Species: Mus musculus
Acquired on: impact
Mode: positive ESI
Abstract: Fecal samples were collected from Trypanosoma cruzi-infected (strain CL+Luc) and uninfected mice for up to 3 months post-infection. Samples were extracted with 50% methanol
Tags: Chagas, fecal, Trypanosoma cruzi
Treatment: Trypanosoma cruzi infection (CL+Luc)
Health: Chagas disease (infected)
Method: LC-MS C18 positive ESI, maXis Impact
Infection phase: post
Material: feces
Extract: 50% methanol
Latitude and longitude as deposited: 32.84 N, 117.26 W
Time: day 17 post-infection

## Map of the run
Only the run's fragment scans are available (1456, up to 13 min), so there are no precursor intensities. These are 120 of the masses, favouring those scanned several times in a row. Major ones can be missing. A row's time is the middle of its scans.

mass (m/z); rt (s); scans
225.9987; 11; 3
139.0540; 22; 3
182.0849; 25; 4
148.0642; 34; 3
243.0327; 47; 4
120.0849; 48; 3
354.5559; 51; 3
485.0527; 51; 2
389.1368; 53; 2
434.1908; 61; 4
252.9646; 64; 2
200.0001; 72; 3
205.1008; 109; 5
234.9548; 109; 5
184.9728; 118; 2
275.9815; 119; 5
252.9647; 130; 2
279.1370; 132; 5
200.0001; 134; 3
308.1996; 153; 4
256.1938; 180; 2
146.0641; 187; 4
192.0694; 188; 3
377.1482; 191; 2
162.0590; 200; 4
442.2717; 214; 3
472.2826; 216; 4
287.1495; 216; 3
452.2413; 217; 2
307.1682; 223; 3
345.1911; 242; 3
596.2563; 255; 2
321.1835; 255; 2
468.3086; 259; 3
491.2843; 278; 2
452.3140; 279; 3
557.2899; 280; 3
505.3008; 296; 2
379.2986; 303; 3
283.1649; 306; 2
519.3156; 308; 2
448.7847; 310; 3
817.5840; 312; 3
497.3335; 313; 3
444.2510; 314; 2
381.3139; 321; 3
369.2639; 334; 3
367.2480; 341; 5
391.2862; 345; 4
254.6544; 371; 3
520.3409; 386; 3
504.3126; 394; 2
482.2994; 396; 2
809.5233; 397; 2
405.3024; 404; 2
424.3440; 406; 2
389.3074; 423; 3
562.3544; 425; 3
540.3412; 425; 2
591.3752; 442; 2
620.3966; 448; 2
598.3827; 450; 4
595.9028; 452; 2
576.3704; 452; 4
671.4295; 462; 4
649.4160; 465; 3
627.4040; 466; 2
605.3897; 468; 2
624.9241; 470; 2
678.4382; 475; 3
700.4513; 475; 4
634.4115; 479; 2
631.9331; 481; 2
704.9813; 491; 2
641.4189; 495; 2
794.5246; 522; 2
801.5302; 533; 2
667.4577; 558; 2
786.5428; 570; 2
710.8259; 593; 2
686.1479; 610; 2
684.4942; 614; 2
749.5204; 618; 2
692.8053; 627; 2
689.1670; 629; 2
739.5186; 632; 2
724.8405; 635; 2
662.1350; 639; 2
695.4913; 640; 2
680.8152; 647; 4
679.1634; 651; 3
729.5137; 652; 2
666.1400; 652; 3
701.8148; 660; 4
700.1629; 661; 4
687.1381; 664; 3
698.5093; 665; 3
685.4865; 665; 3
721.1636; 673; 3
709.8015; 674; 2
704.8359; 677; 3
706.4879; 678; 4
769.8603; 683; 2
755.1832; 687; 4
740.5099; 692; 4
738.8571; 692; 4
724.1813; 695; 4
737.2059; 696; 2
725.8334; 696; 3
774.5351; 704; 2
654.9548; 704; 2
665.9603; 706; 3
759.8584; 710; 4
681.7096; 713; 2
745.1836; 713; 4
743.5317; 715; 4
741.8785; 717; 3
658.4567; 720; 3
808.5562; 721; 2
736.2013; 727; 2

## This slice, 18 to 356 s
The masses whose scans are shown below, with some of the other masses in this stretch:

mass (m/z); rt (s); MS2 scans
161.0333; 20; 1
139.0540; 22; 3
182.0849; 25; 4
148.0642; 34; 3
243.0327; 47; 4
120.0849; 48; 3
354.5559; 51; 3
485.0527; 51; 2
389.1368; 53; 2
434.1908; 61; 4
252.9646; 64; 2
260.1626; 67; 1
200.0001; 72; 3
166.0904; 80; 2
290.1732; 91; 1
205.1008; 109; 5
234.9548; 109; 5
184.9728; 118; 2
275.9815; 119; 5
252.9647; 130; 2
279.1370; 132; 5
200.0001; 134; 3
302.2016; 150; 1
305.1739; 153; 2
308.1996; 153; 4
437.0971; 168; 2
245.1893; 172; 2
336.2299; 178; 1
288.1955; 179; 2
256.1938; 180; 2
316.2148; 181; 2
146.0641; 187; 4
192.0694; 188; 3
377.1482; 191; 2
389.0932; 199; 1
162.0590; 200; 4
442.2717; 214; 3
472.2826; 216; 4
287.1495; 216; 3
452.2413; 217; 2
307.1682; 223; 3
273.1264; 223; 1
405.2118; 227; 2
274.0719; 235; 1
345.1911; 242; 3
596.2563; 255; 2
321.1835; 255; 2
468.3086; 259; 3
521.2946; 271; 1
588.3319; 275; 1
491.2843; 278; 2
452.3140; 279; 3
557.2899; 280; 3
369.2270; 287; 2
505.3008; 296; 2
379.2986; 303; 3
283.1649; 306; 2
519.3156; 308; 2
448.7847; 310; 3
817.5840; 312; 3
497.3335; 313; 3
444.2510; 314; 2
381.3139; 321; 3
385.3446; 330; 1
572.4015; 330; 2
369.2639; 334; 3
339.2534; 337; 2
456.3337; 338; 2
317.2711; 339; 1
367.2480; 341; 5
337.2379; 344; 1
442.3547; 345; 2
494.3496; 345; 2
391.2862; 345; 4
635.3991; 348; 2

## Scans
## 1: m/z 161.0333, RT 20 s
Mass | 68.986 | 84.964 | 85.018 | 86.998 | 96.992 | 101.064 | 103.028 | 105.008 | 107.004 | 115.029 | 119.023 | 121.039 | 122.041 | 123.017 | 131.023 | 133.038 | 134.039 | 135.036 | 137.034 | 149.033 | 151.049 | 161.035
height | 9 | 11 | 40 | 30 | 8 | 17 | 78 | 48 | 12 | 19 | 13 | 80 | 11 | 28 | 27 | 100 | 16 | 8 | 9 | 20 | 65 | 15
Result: Ion formula probably C6H6N2NaO2+. Another ion of the same compound would help confirm this.
Assigned peaks: 103.028 C4H4N2Na+ (loss of C2H2O2) | 105.008 C3H2N2NaO+ (loss of C3H4O) | 119.023 C4H4N2NaO+ (loss of C2H2O) | 123.017 C3H4N2NaO2+ (loss of C3H2) | 131.023 C5H4N2NaO+ (loss of CH2O) | 133.038 C5H6N2NaO+ (loss of CO) | 161.035 C6H6N2NaO2+ precursor

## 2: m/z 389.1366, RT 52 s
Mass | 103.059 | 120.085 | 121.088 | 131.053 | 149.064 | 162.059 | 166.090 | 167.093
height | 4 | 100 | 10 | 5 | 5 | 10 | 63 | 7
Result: Formula candidates: C14H26N2NaO7S+, score 0.09.

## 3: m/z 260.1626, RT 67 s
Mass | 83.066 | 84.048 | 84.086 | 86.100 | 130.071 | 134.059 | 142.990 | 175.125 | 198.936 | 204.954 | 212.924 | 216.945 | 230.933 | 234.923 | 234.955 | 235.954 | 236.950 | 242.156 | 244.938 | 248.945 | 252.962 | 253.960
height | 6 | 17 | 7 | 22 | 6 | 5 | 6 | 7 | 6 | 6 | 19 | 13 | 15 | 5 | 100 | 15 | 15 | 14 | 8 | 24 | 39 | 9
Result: Composition C11H22N3O4+; not identified further. This scan alone may not settle the call. Some main peaks are unassigned, so the spectrum may be mixed.

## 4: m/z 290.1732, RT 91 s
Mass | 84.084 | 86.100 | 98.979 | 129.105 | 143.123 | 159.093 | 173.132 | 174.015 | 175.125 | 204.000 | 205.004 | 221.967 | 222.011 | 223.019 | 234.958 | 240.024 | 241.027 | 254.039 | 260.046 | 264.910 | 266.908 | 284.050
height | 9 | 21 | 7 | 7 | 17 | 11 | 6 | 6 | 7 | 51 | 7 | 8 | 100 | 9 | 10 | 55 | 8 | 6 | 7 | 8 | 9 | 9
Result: Composition C12H24N3O5+; not identified further. This scan alone may not settle the call. Some main peaks are unassigned, so the spectrum may be mixed.

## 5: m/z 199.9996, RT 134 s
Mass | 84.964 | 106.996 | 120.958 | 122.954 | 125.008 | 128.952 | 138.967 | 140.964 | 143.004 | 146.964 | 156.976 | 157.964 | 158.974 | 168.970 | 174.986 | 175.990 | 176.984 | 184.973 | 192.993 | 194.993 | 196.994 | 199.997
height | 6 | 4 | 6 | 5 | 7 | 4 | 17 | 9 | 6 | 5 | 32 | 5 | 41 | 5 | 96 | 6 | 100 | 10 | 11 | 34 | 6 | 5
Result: Reads as inorganic or metal-containing ion.

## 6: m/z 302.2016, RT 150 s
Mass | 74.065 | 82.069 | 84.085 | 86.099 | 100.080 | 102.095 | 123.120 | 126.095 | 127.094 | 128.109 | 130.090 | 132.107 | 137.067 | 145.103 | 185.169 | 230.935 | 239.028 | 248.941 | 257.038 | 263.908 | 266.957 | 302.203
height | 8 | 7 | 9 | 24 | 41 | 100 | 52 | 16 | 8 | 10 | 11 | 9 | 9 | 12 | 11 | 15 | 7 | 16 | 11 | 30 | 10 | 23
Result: Unassigned.

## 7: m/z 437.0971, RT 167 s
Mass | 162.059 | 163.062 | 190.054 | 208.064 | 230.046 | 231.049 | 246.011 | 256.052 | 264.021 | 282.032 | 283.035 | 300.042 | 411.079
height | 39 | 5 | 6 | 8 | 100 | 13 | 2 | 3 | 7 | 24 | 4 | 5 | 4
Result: Ion formula probably C20H18N2NaO8+.
Assigned peaks: 230.046 C12H8NO4+

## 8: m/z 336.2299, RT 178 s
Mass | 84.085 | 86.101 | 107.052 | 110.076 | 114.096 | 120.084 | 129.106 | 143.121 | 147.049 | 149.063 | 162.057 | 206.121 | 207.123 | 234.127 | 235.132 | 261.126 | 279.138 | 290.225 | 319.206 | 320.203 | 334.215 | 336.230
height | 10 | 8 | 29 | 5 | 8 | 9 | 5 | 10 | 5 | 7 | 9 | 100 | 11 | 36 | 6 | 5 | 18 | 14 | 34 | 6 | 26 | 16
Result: Ion formula probably C18H30N3O3+. Some main peaks are unassigned, so the spectrum may be mixed.

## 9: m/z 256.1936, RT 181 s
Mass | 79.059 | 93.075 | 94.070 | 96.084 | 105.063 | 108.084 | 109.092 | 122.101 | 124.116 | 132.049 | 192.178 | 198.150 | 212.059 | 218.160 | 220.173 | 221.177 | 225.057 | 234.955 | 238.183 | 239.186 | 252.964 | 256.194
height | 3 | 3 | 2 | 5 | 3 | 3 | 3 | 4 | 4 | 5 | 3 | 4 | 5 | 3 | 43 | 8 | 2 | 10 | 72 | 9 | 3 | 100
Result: Ion C14H26NO3+, likely [M+H]+ of C14H25NO3; structure open. This scan alone may not settle the call.
Assigned peaks: 198.150 C11H20NO2+ (loss of C3H6O) | 220.173 C14H22NO+ (loss of 2 H2O) | 238.183 C14H24NO2+ (loss of H2O) | 256.194 C14H26NO3+ precursor

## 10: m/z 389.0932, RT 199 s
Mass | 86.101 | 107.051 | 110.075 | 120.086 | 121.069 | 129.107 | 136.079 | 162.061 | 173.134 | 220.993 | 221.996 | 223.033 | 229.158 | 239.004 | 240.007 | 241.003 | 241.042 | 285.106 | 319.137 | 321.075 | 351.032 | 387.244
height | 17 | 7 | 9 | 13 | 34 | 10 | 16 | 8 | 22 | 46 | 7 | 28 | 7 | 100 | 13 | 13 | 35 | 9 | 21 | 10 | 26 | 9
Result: Formula candidates: C17H17N4O5S+, score 0.18.

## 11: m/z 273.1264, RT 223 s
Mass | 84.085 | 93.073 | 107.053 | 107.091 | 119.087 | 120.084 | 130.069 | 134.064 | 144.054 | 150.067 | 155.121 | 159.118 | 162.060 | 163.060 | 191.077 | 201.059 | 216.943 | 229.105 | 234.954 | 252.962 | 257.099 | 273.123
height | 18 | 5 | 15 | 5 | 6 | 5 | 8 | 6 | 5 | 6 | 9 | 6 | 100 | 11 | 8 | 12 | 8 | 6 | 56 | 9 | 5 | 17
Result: Not annotated.

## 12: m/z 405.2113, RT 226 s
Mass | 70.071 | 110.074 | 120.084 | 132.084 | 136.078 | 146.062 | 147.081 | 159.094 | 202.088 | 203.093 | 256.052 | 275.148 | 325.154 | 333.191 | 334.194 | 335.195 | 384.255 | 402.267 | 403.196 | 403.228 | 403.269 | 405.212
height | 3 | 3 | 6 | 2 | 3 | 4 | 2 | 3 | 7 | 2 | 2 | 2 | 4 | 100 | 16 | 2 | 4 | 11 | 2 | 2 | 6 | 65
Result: Ion C17H34NaO9+, likely [M+Na]+ of C17H34O9; structure open.
Possible structures for C17H34O9 [M+Na]+ (probability): CCOCCOCCOCCOCCOCCOCCOCCC(=O)O (24%) | not listed (76%)

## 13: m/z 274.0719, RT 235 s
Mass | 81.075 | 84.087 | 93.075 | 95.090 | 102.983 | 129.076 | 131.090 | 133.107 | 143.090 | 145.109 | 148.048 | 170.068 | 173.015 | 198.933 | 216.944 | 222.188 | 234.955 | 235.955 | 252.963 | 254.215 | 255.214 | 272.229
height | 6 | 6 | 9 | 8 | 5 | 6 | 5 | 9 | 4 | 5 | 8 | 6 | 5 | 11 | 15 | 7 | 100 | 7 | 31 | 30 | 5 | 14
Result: Reads as inorganic or metal-containing ion. This scan alone may not settle the call.

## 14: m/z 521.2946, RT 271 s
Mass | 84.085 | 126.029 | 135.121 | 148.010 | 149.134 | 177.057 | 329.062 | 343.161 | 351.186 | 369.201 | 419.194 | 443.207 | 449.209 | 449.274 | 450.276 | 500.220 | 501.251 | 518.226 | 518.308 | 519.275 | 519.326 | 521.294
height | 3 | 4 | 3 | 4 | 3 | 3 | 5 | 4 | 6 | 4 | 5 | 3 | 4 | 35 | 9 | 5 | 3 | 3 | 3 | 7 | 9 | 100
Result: Unknown.

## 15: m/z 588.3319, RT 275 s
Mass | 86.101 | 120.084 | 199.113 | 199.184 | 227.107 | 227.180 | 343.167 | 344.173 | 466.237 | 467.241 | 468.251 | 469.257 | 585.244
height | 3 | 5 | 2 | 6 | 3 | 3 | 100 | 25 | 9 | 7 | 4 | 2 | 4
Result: Formula candidates: C29H51NO9P+, score 0.15.

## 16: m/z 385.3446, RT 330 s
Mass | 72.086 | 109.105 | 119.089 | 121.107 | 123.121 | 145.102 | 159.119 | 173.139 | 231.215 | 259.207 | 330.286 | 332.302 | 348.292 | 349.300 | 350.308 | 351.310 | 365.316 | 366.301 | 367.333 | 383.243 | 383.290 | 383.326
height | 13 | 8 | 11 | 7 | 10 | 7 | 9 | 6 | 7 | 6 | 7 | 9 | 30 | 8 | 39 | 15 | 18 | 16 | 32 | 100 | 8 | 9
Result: Ion C22H45N2O3+, likely [M+H]+ of C22H44N2O3; structure open. Some main peaks are unassigned, so the spectrum may be mixed.

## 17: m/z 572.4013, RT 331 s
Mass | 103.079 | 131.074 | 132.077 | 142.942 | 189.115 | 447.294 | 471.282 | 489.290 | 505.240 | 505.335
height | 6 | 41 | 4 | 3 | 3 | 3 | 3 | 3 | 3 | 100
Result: Composition C27H58NO11+; not identified further. This scan alone may not settle the call.

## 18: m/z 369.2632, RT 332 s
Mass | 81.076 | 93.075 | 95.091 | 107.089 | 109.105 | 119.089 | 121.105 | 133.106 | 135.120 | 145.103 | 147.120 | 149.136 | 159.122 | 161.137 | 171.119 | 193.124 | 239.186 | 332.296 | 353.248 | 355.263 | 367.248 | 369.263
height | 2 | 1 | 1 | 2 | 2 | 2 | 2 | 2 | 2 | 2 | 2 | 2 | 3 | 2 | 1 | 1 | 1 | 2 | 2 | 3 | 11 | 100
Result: Ion formula probably C21H37O5+. Another ion of the same compound would help confirm this.

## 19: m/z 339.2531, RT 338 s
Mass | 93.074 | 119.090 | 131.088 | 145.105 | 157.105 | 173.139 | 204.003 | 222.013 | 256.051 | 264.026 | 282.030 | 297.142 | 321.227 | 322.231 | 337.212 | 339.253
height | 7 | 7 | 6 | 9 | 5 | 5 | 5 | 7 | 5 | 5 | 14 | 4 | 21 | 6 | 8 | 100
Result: Composition C18H36NaO4+; not identified further. Another ion of the same compound would help confirm this.

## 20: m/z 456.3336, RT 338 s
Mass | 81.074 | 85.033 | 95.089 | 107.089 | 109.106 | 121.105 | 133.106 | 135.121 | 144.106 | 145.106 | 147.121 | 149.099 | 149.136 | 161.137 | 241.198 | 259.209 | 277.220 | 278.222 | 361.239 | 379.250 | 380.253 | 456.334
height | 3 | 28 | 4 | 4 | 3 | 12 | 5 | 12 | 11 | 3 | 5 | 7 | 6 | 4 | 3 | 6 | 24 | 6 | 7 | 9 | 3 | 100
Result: Ion formula probably C25H46NO6+.

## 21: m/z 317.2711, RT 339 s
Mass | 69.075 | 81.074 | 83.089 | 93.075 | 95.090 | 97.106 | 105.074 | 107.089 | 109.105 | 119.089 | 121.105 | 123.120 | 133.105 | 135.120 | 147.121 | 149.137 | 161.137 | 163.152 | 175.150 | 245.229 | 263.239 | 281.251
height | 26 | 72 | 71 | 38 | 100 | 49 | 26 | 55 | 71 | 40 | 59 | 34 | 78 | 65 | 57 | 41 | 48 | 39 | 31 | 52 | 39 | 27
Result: Ion C18H37O4+, likely [M+H]+ of C18H36O4; structure open. Some main peaks are unassigned, so the spectrum may be mixed.

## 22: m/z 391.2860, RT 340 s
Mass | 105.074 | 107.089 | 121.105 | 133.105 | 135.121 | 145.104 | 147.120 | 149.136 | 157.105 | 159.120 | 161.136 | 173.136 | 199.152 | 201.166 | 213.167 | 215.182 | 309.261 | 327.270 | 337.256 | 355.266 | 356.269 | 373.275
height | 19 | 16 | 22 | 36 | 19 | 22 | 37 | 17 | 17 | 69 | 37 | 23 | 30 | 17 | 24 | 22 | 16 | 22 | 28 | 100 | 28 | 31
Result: Composition C24H39O4+; not identified further. This scan alone may not settle the call. Some main peaks are unassigned, so the spectrum may be mixed.

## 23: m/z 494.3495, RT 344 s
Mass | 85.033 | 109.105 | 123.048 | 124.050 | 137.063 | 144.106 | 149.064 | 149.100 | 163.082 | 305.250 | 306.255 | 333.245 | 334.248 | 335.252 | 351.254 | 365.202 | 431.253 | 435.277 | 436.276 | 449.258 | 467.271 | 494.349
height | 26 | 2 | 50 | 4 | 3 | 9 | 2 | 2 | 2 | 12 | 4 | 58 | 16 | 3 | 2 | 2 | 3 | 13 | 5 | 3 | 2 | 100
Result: Ion formula probably C28H48NO6+. This scan alone may not settle the call.

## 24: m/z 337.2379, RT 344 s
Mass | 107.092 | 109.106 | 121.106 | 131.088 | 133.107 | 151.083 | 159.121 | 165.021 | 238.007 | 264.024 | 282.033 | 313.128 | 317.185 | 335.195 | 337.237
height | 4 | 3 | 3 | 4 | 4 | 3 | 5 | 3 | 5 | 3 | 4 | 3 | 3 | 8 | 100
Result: Ion formula probably C20H33O4+. This scan alone may not settle the call.

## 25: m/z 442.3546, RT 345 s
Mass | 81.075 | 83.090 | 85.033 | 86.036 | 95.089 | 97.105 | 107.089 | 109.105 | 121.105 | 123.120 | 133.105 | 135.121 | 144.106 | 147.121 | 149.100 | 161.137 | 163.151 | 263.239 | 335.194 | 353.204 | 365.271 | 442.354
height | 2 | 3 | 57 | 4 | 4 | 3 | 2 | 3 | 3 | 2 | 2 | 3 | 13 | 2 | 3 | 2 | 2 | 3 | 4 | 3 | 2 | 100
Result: Ion formula probably C25H48NO5+.

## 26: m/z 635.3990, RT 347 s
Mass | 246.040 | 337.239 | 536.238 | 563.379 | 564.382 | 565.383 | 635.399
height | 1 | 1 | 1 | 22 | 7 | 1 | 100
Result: Ion C30H60NaO12+, likely [M+Na]+ of C30H60O12; structure open. Another ion of the same compound would help confirm this.

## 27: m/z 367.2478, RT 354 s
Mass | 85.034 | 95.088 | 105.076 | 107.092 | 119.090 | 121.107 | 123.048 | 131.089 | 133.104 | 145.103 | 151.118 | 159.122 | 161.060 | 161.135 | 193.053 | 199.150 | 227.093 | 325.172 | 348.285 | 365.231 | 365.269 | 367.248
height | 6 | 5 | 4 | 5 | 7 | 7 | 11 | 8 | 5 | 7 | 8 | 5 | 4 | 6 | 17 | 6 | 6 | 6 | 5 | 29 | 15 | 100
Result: Ion formula probably C21H35O5+. This scan alone may not settle the call.

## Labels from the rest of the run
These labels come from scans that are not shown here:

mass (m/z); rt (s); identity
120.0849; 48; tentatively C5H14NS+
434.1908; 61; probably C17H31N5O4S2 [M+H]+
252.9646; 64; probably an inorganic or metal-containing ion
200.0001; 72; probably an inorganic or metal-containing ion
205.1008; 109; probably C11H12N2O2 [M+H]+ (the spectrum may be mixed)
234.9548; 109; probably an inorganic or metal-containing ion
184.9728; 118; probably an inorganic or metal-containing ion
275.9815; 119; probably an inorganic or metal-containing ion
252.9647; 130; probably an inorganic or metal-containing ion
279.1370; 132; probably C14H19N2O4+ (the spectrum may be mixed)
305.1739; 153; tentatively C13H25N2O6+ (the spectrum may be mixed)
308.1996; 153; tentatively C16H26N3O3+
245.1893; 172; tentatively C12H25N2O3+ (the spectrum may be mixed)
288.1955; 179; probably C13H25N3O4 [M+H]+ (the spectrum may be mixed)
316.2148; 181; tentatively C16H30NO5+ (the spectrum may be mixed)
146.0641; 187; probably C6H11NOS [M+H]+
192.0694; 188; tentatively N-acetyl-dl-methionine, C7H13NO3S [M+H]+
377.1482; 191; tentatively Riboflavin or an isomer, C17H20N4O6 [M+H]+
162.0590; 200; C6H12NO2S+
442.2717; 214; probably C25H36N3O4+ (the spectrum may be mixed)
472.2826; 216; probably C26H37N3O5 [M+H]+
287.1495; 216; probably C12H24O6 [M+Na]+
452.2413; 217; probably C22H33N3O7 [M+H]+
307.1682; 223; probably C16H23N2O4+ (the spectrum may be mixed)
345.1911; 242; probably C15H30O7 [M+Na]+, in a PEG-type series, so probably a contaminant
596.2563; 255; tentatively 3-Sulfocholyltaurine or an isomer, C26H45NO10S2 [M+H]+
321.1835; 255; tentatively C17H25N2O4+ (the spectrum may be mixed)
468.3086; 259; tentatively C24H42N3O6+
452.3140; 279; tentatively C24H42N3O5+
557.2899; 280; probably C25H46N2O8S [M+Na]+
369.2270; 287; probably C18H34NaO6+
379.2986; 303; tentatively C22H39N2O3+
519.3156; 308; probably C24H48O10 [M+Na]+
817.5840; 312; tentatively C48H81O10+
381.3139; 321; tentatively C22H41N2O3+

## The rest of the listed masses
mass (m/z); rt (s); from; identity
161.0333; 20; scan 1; tentatively C6H6N2NaO2+
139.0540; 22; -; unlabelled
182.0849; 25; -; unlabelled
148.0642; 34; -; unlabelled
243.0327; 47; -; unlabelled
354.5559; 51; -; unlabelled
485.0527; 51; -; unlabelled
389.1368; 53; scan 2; unlabelled
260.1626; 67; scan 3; probably C11H22N3O4+ (the spectrum may be mixed)
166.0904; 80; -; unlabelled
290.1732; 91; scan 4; probably C12H24N3O5+ (the spectrum may be mixed)
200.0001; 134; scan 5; probably an inorganic or metal-containing ion
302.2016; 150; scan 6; unlabelled
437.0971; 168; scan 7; tentatively C20H18N2NaO8+
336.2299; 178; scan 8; tentatively C18H30N3O3+ (the spectrum may be mixed)
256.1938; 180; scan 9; probably C14H25NO3 [M+H]+
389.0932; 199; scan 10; unlabelled
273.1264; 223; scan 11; unlabelled
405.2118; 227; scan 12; probably C17H34O9 [M+Na]+
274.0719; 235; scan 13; probably an inorganic or metal-containing ion
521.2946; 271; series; probably a PEG-type polymer or detergent, one of a series with steps of C2H4O
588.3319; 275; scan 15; unlabelled
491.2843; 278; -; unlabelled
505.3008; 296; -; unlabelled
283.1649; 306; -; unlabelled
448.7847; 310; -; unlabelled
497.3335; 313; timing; probably [M+H]+ of the molecule that gives 519.3156 (C24H48O10)
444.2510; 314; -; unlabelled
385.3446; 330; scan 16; probably C22H44N2O3 [M+H]+ (the spectrum may be mixed)
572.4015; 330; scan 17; probably C27H58NO11+
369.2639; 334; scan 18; tentatively C21H37O5+
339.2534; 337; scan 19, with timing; probably [M+Na]+ of the molecule that gives 317.2711 (C18H36O4)
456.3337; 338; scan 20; tentatively C25H46NO6+
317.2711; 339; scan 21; probably C18H36O4 [M+H]+ (the spectrum may be mixed)
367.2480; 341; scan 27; tentatively C21H35O5+
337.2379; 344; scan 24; tentatively C20H33O4+
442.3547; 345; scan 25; tentatively C25H48NO5+
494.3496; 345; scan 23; tentatively C28H48NO6+
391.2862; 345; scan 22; probably C24H39O4+ (the spectrum may be mixed)
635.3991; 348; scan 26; probably C30H60O12 [M+Na]+

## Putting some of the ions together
- At 308 s, 2 masses probably come from one molecule, C24H48O10: 519.3156 [M+Na]+ and 497.3335 [M+H]+.
- At 339 s, 2 masses probably come from one molecule, C18H36O4: 317.2711 [M+H]+ and 339.2534 [M+Na]+.